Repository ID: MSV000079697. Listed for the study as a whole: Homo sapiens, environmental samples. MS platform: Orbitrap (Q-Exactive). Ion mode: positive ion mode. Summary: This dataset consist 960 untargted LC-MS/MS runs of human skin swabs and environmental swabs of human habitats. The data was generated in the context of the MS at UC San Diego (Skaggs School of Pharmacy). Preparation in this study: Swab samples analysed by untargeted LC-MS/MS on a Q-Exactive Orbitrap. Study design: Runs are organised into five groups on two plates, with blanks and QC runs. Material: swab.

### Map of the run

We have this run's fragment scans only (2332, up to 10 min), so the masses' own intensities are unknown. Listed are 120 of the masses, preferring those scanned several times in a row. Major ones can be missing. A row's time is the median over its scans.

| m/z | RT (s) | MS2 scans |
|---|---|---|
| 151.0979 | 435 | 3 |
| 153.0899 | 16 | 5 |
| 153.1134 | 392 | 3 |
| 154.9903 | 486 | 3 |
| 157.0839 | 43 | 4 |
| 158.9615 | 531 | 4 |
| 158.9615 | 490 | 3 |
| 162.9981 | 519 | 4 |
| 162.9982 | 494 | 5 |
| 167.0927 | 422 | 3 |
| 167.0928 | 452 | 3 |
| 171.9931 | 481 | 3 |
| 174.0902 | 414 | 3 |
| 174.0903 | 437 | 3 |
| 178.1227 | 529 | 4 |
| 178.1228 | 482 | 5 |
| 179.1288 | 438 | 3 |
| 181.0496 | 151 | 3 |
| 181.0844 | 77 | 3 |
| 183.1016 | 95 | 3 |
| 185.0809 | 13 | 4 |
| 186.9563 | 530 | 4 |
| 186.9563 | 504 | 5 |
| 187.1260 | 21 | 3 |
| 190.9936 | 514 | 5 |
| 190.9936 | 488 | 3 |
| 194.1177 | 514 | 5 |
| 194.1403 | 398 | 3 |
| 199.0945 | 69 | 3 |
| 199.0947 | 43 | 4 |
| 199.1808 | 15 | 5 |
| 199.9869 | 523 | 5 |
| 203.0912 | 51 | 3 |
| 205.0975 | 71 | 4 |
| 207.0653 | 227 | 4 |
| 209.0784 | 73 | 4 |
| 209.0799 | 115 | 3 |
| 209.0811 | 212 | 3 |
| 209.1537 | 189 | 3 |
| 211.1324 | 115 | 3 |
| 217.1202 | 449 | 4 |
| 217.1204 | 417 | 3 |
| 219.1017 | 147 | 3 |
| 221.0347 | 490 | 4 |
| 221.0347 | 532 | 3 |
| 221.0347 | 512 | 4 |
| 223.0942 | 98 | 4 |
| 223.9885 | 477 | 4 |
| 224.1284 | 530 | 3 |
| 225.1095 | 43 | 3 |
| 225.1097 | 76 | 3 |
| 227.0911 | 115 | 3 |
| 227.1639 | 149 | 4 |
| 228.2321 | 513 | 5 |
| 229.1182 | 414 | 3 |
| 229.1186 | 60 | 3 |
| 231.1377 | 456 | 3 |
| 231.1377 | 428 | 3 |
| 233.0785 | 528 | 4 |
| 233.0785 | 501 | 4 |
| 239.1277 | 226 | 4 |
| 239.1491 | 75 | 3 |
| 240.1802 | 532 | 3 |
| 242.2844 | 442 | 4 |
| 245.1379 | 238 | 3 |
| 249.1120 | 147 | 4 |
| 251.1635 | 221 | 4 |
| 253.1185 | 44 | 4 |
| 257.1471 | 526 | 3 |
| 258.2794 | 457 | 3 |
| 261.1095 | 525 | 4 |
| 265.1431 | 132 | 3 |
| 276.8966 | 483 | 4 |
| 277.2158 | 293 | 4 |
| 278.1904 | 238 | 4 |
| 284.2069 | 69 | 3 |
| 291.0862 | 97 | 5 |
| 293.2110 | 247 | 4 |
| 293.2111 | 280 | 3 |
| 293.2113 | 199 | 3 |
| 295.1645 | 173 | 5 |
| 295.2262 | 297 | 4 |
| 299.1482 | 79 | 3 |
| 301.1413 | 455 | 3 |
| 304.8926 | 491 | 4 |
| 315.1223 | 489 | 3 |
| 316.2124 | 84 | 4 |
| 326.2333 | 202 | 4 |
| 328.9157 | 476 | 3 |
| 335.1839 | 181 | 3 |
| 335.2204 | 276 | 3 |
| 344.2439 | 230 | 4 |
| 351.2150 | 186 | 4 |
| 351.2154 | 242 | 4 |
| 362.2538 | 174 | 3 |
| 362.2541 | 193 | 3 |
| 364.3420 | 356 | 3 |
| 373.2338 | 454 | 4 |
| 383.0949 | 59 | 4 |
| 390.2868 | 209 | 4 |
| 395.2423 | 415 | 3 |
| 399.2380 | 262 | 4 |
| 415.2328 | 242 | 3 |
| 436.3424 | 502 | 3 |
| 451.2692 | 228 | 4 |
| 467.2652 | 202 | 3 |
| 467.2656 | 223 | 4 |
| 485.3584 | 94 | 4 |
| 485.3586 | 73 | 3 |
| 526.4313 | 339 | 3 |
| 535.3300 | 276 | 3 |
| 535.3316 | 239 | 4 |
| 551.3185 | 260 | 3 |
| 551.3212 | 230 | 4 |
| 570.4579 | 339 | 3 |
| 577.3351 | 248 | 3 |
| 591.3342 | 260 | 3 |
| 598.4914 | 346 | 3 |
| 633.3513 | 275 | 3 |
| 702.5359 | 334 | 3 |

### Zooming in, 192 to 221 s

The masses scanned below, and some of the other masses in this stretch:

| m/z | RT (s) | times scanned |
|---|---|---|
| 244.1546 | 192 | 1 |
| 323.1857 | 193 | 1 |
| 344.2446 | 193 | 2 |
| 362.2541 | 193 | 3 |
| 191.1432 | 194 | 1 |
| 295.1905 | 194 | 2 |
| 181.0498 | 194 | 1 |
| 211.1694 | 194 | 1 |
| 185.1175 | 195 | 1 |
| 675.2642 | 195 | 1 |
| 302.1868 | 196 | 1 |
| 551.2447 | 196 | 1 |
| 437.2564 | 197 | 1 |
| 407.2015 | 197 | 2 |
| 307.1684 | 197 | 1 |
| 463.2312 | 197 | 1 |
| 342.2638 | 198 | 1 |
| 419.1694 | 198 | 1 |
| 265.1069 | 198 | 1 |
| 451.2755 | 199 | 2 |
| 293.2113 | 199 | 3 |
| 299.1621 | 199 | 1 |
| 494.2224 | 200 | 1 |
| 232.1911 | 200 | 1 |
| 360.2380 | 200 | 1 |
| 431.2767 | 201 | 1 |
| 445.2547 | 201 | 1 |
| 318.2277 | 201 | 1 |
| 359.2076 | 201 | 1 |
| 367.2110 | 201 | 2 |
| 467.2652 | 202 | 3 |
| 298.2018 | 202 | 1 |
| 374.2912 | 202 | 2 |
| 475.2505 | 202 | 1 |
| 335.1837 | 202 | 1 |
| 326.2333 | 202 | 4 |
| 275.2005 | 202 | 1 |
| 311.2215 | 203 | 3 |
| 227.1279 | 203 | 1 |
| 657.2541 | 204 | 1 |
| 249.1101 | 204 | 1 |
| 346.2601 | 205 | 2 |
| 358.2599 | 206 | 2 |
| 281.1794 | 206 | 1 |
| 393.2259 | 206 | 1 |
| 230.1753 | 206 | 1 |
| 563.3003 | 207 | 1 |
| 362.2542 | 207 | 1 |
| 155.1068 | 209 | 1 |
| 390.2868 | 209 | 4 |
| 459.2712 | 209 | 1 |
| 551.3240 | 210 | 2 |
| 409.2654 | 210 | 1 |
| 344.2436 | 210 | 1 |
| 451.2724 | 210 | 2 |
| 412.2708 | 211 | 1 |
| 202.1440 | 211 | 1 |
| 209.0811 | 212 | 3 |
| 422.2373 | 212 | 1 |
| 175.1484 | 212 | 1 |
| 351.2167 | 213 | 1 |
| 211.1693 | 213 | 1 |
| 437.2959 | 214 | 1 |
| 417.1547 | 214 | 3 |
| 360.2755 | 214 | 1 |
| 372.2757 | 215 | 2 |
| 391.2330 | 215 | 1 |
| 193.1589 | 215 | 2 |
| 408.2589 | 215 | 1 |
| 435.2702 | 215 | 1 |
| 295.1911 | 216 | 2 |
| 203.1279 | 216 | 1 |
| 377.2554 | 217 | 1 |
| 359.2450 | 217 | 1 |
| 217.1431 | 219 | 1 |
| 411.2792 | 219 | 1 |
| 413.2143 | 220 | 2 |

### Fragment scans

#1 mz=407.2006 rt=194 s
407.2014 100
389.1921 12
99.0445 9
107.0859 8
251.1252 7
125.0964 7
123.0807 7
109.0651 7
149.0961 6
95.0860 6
Precursor loses H2O to 389.1921. Candidate ion formulas, none certain: C29H27O2+ 0.73; C17H31N2O9+ 0.24. If C29H27O2+: fragment formulas: 389.1921 C29H25O+, 149.0961 C10H13O+, 109.0651 C7H9O+, 107.0859 C8H11+, 99.0445 C5H7O2+, 95.0860 C7H11+.

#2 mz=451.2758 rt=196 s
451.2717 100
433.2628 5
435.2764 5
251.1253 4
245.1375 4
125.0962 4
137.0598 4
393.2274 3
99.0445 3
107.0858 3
Fragments with one fitting formula: 107.0858 C8H11+, 99.0445 C5H7O2+.

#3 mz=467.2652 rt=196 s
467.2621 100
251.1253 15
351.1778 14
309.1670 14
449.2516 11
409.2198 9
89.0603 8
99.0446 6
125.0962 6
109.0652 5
Fragments with one fitting formula: 109.0652 C7H9O+, 99.0446 C5H7O2+, 89.0603 C4H9O2+.

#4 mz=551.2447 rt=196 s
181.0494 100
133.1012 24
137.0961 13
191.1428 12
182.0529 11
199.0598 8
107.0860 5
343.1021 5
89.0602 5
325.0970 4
Fragments with one fitting formula: 133.1012 C10H13+, 107.0860 C8H11+, 89.0602 C4H9O2+. Candidate ion formulas, none certain: C23H39N2O13+ 0.45.

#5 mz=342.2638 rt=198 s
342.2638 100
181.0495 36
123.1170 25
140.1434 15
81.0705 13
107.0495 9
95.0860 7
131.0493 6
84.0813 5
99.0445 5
Best ion formula, uncertain: C19H36NO4+.
Peaks:
  81.0705 C6H9+
  84.0813 C5H10N+
  95.0860 C7H11+
  99.0445 C5H7O2+
  107.0495 C7H7O+
  123.1170 C9H15+
  131.0493 C9H7O+
  140.1434 C9H18N+
  342.2638 C19H36NO4+ (precursor)

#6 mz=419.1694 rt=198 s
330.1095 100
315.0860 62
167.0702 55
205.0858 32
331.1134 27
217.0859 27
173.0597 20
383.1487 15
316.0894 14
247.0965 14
[M+H]+ of C22H26O8; probably syringaresinol, COc1cc(C2OCC3C(c4cc(OC)c(O)c(OC)c4)OCC23)cc(OC)c1O or a near isomer.
Peaks:
  167.0702 C9H11O3+
  173.0597 C11H9O2+
  205.0858 C12H13O3+
  217.0859 C13H13O3+
  247.0965 C14H15O4+
  315.0860 C17H15O6+
  330.1095 C18H18O6+•
  383.1487 C22H23O6+
Chance of each structure for C22H26O8 [M+H]+:
  0.33 syringaresinol, COc1cc(C2OCC3C(c4cc(OC)c(O)c(OC)c4)OCC23)cc(OC)c1O
  0.67 not listed

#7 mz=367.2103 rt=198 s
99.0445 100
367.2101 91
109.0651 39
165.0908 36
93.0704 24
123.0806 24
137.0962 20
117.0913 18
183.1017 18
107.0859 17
Best ion formula, uncertain: C18H32NaO6+. Another ion of the same compound would help confirm this.
Peaks:
  93.0704 C7H9+
  99.0445 C5H7O2+
  107.0859 C8H11+
  109.0651 C7H9O+
  117.0913 C6H13O2+
  137.0962 C9H13O+
  165.0908 C10H13O2+
  183.1017 C10H15O3+
  367.2101 C18H32NaO6+ (precursor)

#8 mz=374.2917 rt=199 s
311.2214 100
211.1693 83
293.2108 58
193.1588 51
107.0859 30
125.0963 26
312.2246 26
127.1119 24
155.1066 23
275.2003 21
Best ion formula, uncertain: C20H40NO5+. A better scan would help confirm this.
Peaks:
  107.0859 C8H11+
  127.1119 C8H15O+
  155.1066 C9H15O2+
  193.1588 C13H21O+
  211.1693 C13H23O2+
  275.2003 C18H27O2+
  293.2108 C18H29O3+
  311.2214 C18H31O4+

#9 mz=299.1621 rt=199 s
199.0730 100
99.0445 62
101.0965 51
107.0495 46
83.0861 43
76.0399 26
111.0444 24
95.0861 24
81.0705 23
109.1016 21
[M+H]+ of C12H27O6P; best candidate, uncertain: Bis(2-butoxyethyl) hydrogen phosphate, CCCCOCCOP(=O)(O)OCCOCCCC.
Peaks:
  81.0705 C6H9+
  83.0861 C6H11+
  95.0861 C7H11+
  99.0445 C5H7O2+
  101.0965 C6H13O+
  107.0495 C7H7O+
  109.1016 C8H13+
  111.0444 C6H7O2+
  199.0730 C6H16O5P+
Chance of each structure for C12H27O6P [M+H]+:
  0.57 Bis(2-butoxyethyl) hydrogen phosphate, CCCCOCCOP(=O)(O)OCCOCCCC
  0.43 not listed

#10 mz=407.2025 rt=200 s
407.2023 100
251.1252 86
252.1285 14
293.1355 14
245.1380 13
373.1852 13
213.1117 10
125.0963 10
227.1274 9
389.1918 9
Ion C20H32NaO7+, likely [M+Na]+ of C20H32O7; structure open.
Peaks:
  213.1117 C11H17O4+
  227.1274 C12H19O4+
  245.1380 C12H21O5+
  251.1252 C12H20NaO4+
  293.1355 C14H22NaO5+
  407.2023 C20H32NaO7+ (precursor)

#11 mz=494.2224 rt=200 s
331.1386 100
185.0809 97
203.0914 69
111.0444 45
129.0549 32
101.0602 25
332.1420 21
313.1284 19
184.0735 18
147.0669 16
[M+NH4]+ of C21H32O12; best candidate, uncertain: O=C(O)CCCCC(=O)OCC(COC(=O)CCCCC(=O)O)OC(=O)CCCCC(=O)O.
Peaks:
  101.0602 C5H9O2+
  111.0444 C6H7O2+
  129.0549 C6H9O3+
  185.0809 C9H13O4+
  203.0914 C9H15O5+
  313.1284 C15H21O7+
  331.1386 C15H23O8+
Chance of each structure for C21H32O12 [M+NH4]+:
  0.66 O=C(O)CCCCC(=O)OCC(COC(=O)CCCCC(=O)O)OC(=O)CCCCC(=O)O
  0.34 not listed

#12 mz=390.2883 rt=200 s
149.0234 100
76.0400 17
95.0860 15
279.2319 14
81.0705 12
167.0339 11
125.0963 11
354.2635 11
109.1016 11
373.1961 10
Fragments with one fitting formula: 109.1016 C8H13+, 95.0860 C7H11+, 81.0705 C6H9+, 76.0400 C2H6NO2+.

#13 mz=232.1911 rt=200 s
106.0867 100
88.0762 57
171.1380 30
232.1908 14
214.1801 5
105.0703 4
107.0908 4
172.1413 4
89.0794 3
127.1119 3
[M+H]+ of C12H25NO3, probably N,N-bis(2-hydroxyethyl)octanamide, CCCCCCCC(=O)N(CCO)CCO. Class: Fatty Acyls.
Peaks:
  88.0762 C4H10NO+
  106.0867 C4H12NO2+
  171.1380 C10H19O2+
  214.1801 C12H24NO2+
  232.1908 C12H26NO3+ (precursor)
Chance of each structure for C12H25NO3 [M+H]+:
  0.78 N,N-bis(2-hydroxyethyl)octanamide, CCCCCCCC(=O)N(CCO)CCO
  0.22 not listed

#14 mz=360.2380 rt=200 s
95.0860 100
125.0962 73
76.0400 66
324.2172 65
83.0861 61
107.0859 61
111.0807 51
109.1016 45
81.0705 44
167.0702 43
Ion C18H34NO6+, likely [M+H]+ of C18H33NO6; structure open.
Peaks:
  76.0400 C2H6NO2+
  81.0705 C6H9+
  83.0861 C6H11+
  95.0860 C7H11+
  107.0859 C8H11+
  109.1016 C8H13+
  111.0807 C7H11O+
  167.0702 C9H11O3+
  324.2172 C18H30NO4+

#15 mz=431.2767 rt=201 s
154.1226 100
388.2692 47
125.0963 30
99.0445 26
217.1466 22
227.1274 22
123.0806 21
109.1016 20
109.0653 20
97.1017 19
Fragments with one fitting formula: 109.1016 C8H13+, 109.0653 C7H9O+, 99.0445 C5H7O2+, 97.1017 C7H13+.

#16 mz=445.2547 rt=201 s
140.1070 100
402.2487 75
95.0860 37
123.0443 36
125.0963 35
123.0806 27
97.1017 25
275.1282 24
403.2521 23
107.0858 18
Precursor loses HNCO to 402.2487. Fragments with one fitting formula: 107.0858 C8H11+, 97.1017 C7H13+, 95.0860 C7H11+. Candidate ion formulas, none certain: C21H37N2O8+ 0.29.

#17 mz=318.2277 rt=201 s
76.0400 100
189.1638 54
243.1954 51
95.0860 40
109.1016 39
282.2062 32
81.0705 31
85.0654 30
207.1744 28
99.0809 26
Ion C16H32NO5+, likely [M+H]+ of C16H31NO5; structure open. Class: Carboxylic acids and derivatives.
Peaks:
  76.0400 C2H6NO2+
  81.0705 C6H9+
  85.0654 C5H9O+
  95.0860 C7H11+
  99.0809 C6H11O+
  109.1016 C8H13+
  189.1638 C14H21+
  207.1744 C14H23O+
  243.1954 C14H27O3+
  282.2062 C16H28NO3+

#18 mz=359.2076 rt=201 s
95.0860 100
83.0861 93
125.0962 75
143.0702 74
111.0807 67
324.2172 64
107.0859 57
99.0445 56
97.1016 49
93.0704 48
Best ion formula, uncertain: C18H31O7+. Another ion of the same compound would help confirm this.
Peaks:
  83.0861 C6H11+
  93.0704 C7H9+
  95.0860 C7H11+
  97.1016 C7H13+
  99.0445 C5H7O2+
  107.0859 C8H11+
  111.0807 C7H11O+
  143.0702 C7H11O3+

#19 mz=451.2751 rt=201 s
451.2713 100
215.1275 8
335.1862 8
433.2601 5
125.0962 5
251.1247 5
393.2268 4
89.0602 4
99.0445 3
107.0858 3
Fragments with one fitting formula: 107.0858 C8H11+, 99.0445 C5H7O2+, 89.0602 C4H9O2+.

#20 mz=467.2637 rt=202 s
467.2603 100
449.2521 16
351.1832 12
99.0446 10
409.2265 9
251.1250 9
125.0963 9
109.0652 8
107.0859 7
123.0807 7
Ion C23H40NaO8+, likely [M+Na]+ of C23H40O8; structure open. A better scan would help confirm this.
Peaks:
  99.0446 C5H7O2+
  107.0859 C8H11+
  109.0652 C7H9O+
  251.1250 C12H20NaO4+
  449.2521 C23H38NaO7+
  467.2603 C23H40NaO8+ (precursor)

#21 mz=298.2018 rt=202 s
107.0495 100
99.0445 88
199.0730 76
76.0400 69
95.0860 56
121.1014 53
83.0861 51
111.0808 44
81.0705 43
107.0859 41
Tentatively the lipid FA 14:2;O amide of glycine (C16H27NO4, [M+H]+).
Peaks:
  76.0400 C2H6NO2+
  81.0705 C6H9+
  83.0861 C6H11+
  95.0860 C7H11+
  99.0445 C5H7O2+
  107.0495 C7H7O+
  107.0859 C8H11+
  111.0808 C7H11O+
  121.1014 C9H13+

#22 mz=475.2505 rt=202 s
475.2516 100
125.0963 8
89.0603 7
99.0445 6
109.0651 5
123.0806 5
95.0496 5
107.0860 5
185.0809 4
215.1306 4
Ion C21H40NaO10+, likely [M+Na]+ of C21H40O10; structure open. Another ion of the same compound would help confirm this.
Peaks:
  89.0603 C4H9O2+
  95.0496 C6H7O+
  99.0445 C5H7O2+
  107.0860 C8H11+
  109.0651 C7H9O+
  185.0809 C9H13O4+
  475.2516 C21H40NaO10+ (precursor)

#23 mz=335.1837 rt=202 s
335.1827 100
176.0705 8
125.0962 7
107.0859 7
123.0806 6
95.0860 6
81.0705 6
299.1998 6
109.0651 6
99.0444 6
Ion C17H28NaO5+, likely [M+Na]+ of C17H28O5; structure open. A better scan would help confirm this.
Peaks:
  81.0705 C6H9+
  95.0860 C7H11+
  99.0444 C5H7O2+
  107.0859 C8H11+
  109.0651 C7H9O+
  335.1827 C17H28NaO5+ (precursor)

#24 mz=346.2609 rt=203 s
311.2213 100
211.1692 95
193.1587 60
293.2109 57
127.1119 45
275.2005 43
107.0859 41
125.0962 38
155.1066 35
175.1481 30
Ion C18H36NO5+, likely [M+NH4]+ of C18H32O5; structure open.
Peaks:
  107.0859 C8H11+
  127.1119 C8H15O+
  155.1066 C9H15O2+
  175.1481 C13H19+
  211.1692 C13H23O2+
  275.2005 C18H27O2+
  293.2109 C18H29O3+
  311.2213 C18H31O4+

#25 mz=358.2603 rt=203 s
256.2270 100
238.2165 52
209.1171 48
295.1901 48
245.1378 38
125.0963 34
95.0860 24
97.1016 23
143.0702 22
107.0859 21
Best ion formula, uncertain: C19H36NO5+. A better scan would help confirm this.
Peaks:
  95.0860 C7H11+
  97.1016 C7H13+
  107.0859 C8H11+
  143.0702 C7H11O3+
  238.2165 C15H28NO+
  245.1378 C12H21O5+
  256.2270 C15H30NO2+
  295.1901 C17H27O4+

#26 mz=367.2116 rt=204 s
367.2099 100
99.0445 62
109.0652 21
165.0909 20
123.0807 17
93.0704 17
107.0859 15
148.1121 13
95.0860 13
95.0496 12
Best ion formula, uncertain: C20H31O6+.
Peaks:
  93.0704 C7H9+
  95.0496 C6H7O+
  95.0860 C7H11+
  99.0445 C5H7O2+
  107.0859 C8H11+
  109.0652 C7H9O+
  165.0909 C10H13O2+
  367.2099 C20H31O6+ (precursor)

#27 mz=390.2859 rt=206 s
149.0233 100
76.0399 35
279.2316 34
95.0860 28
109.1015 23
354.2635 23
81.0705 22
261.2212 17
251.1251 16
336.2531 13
Ion C20H40NO6+, likely [M+H]+ of C20H39NO6; structure open. A better scan would help confirm this.
Peaks:
  76.0399 C2H6NO2+
  81.0705 C6H9+
  95.0860 C7H11+
  109.1015 C8H13+
  149.0233 C8H5O3+
  261.2212 C18H29O+
  279.2316 C18H31O2+
  336.2531 C20H34NO3+
  354.2635 C20H36NO4+
Chance of each structure for C20H39NO6 [M+H]+:
  0.11 O=C(O)CNC(=O)CCCCCCCC(O)C(O)CCCCCCCCO (in silico)
  0.89 not listed

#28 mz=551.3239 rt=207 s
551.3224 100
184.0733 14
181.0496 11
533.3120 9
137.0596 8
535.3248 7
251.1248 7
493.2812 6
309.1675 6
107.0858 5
Fragments with one fitting formula: 107.0858 C8H11+.

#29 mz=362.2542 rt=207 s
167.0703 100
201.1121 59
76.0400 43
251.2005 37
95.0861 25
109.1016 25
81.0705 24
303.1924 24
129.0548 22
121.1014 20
Ion C18H36NO6+, likely [M+H]+ of C18H35NO6; structure open.
Peaks:
  76.0400 C2H6NO2+
  81.0705 C6H9+
  95.0861 C7H11+
  109.1016 C8H13+
  121.1014 C9H13+
  129.0548 C6H9O3+
  167.0703 C9H11O3+
  201.1121 C10H17O4+
  251.2005 C16H27O2+
Chance of each structure for C18H35NO6 [M+H]+:
  0.19 O=C(O)CNC(=O)CCCCCCCC(O)C(O)CCCCCCO (in silico)
  0.81 not listed

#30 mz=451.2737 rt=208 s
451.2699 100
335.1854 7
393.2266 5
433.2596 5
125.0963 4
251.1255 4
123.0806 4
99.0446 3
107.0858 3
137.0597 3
Fragments with one fitting formula: 107.0858 C8H11+, 99.0446 C5H7O2+.

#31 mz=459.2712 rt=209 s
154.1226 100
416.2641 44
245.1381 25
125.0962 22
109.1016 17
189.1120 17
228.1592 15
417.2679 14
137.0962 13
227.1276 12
Ion C22H39N2O8+, likely [M+H]+ of C22H38N2O8; structure open.
Peaks:
  109.1016 C8H13+
  137.0962 C9H13O+
  154.1226 C9H16NO+
  189.1120 C9H17O4+
  227.1276 C12H19O4+
  228.1592 C12H22NO3+
  245.1381 C12H21O5+
  416.2641 C21H38NO7+

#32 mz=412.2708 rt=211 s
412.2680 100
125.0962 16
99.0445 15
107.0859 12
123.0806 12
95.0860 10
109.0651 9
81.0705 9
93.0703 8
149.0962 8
Candidate ion formulas, none certain: C22H38NO6+ 0.50. If C22H38NO6+: fragments: 149.0962 C10H13O+, 109.0651 C7H9O+, 107.0859 C8H11+, 99.0445 C5H7O2+, 95.0860 C7H11+, 93.0703 C7H9+, 81.0705 C6H9+.

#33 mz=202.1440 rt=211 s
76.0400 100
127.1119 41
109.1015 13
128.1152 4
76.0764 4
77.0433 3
Capryloylglycine, C10H19NO3, [M+H]+, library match (level 2). SMILES CCCCCCCC(=O)NCC(=O)O. Class: Organic acids and derivatives / Carboxylic acids and derivatives.
Peaks:
  76.0400 C2H6NO2+
  76.0764 C3H10NO+
  109.1015 C8H13+
  127.1119 C8H15O+

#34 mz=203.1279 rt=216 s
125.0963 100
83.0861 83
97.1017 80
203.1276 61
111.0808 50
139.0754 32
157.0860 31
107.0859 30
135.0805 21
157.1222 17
Level 3: related to the [M+H]+ ion of Azelaic acid, O=C(O)CCCCCCCC(=O)O, with +CH2 (+14.0157 Da). Formula C10H18O4, [M+H]+. Treat the relationship as a lead only.
Peaks:
  83.0861 C6H11+
  97.1017 C7H13+
  107.0859 C8H11+
  111.0808 C7H11O+
  157.1222 C9H17O2+
  203.1276 C10H19O4+ (precursor)

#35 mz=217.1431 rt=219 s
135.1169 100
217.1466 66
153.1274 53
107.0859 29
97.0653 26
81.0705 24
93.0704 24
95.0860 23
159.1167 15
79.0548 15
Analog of Dodecanedioic acid (O=C(O)CCCCCCCCCCC(=O)O); mass difference -14.0157, -CH2. Formula C11H20O4, [M+H]+. The scaffold is a hypothesis.
Peaks:
  79.0548 C6H7+
  81.0705 C6H9+
  93.0704 C7H9+
  95.0860 C7H11+
  97.0653 C6H9O+
  107.0859 C8H11+
  135.1169 C10H15+
  153.1274 C10H17O+

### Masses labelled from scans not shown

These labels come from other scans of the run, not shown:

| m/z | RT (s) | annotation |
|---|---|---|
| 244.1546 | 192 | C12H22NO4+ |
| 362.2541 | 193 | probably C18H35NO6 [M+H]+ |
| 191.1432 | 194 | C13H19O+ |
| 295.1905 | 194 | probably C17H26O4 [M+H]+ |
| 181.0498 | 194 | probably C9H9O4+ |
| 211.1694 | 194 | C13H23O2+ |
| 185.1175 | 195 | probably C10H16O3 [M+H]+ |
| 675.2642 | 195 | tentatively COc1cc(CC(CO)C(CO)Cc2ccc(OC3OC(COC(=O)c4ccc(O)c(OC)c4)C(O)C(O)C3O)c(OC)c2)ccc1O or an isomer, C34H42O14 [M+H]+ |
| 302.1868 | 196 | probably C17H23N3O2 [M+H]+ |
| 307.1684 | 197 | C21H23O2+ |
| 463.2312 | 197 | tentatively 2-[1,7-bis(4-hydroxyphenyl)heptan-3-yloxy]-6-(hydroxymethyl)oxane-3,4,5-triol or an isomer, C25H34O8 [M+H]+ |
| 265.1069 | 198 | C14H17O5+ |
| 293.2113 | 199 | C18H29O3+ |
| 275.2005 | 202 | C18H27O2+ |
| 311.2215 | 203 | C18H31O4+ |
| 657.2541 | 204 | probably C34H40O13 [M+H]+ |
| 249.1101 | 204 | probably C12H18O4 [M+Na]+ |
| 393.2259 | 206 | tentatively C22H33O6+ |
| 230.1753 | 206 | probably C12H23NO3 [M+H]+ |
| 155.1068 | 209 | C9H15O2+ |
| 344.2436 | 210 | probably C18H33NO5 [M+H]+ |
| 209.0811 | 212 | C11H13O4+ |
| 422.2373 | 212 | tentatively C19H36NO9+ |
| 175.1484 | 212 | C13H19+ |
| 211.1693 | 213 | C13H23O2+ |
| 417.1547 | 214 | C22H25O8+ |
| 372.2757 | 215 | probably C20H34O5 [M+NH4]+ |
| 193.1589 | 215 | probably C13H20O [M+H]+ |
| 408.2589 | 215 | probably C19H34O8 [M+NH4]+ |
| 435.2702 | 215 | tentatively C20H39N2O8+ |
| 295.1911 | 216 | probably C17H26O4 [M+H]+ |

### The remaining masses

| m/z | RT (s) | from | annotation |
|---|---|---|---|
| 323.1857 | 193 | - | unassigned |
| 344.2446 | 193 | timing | probably [M+H-H2O]+ of the molecule that gives 362.2541 (C18H35NO6) |
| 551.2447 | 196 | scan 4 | unassigned |
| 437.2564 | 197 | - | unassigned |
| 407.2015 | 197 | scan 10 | probably C20H32O7 [M+Na]+ |
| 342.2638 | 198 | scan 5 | tentatively C19H36NO4+ |
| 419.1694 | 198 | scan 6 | likely syringaresinol or an isomer, C22H26O8 [M+H]+ |
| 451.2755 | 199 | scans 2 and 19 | unassigned |
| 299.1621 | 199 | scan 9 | tentatively Bis(2-butoxyethyl) hydrogen phosphate, C12H27O6P [M+H]+, usually a lab contaminant |
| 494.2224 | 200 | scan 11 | tentatively O=C(O)CCCCC(=O)OCC(COC(=O)CCCCC(=O)O)OC(=O)CCCCC(=O)O, C21H32O12 [M+NH4]+, usually a lab contaminant |
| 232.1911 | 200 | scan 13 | likely N,N-bis(2-hydroxyethyl)octanamide, C12H25NO3 [M+H]+, usually a lab contaminant |
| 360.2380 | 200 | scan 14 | probably C18H33NO6 [M+H]+ |
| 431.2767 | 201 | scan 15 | unassigned |
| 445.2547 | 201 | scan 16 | unassigned |
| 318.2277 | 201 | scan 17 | probably C16H31NO5 [M+H]+ |
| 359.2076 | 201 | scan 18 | tentatively C18H31O7+ |
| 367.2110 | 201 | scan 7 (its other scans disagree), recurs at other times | tentatively C18H32NaO6+ (perhaps background, or a peak's tail) |
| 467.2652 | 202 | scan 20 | probably C23H40O8 [M+Na]+ |
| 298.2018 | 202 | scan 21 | tentatively FA 14:2;O amide of glycine, C16H27NO4 [M+H]+ |
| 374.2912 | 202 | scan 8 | tentatively C20H40NO5+ |
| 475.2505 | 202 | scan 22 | probably C21H40O10 [M+Na]+ |
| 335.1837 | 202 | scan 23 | probably C17H28O5 [M+Na]+ |
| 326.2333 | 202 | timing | probably [M+H-2H2O]+ of the molecule that gives 362.2542 (C18H35NO6) |
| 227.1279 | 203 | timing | probably [M+H]+ of the molecule that gives 249.1101 (C12H18O4) |
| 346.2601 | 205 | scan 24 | probably C18H32O5 [M+NH4]+ |
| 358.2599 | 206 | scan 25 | tentatively C19H36NO5+ |
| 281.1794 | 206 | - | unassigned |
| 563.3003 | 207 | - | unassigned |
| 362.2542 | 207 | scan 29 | probably C18H35NO6 [M+H]+ |
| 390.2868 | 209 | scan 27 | probably C20H39NO6 [M+H]+ |
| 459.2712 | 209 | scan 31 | probably C22H38N2O8 [M+H]+ |
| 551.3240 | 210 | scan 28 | unassigned |
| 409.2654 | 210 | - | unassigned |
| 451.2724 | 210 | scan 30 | unassigned |
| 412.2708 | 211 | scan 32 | unassigned |
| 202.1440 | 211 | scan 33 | putatively Capryloylglycine, C10H19NO3 [M+H]+ |
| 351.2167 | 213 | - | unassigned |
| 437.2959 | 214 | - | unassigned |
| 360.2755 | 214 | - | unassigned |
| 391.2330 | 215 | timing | probably [M+H]+ of the molecule that gives 408.2589 (C19H34O8) |
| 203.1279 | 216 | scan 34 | probably C10H18O4 [M+H]+ |
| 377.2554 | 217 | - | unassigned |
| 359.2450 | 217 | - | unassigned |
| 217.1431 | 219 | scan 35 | probably C11H20O4 [M+H]+ |
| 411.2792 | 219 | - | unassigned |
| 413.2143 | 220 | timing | probably [M+Na]+ of the molecule that gives 408.2589 (C19H34O8) |

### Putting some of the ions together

- At 193 s, 2 masses probably come from one molecule, C18H35NO6: 362.2541 [M+H]+ and 344.2446 [M+H-H2O]+.
- At 204 s, 2 masses probably come from one molecule, C12H18O4: 249.1101 [M+Na]+ and 227.1279 [M+H]+.
- At 207 s, 2 masses probably come from one molecule, C18H35NO6: 362.2542 [M+H]+ and 326.2333 [M+H-2H2O]+.
- At 215 s, 3 masses probably come from one molecule, C19H34O8: 408.2589 [M+NH4]+, 391.2330 [M+H]+ and 413.2143 [M+Na]+.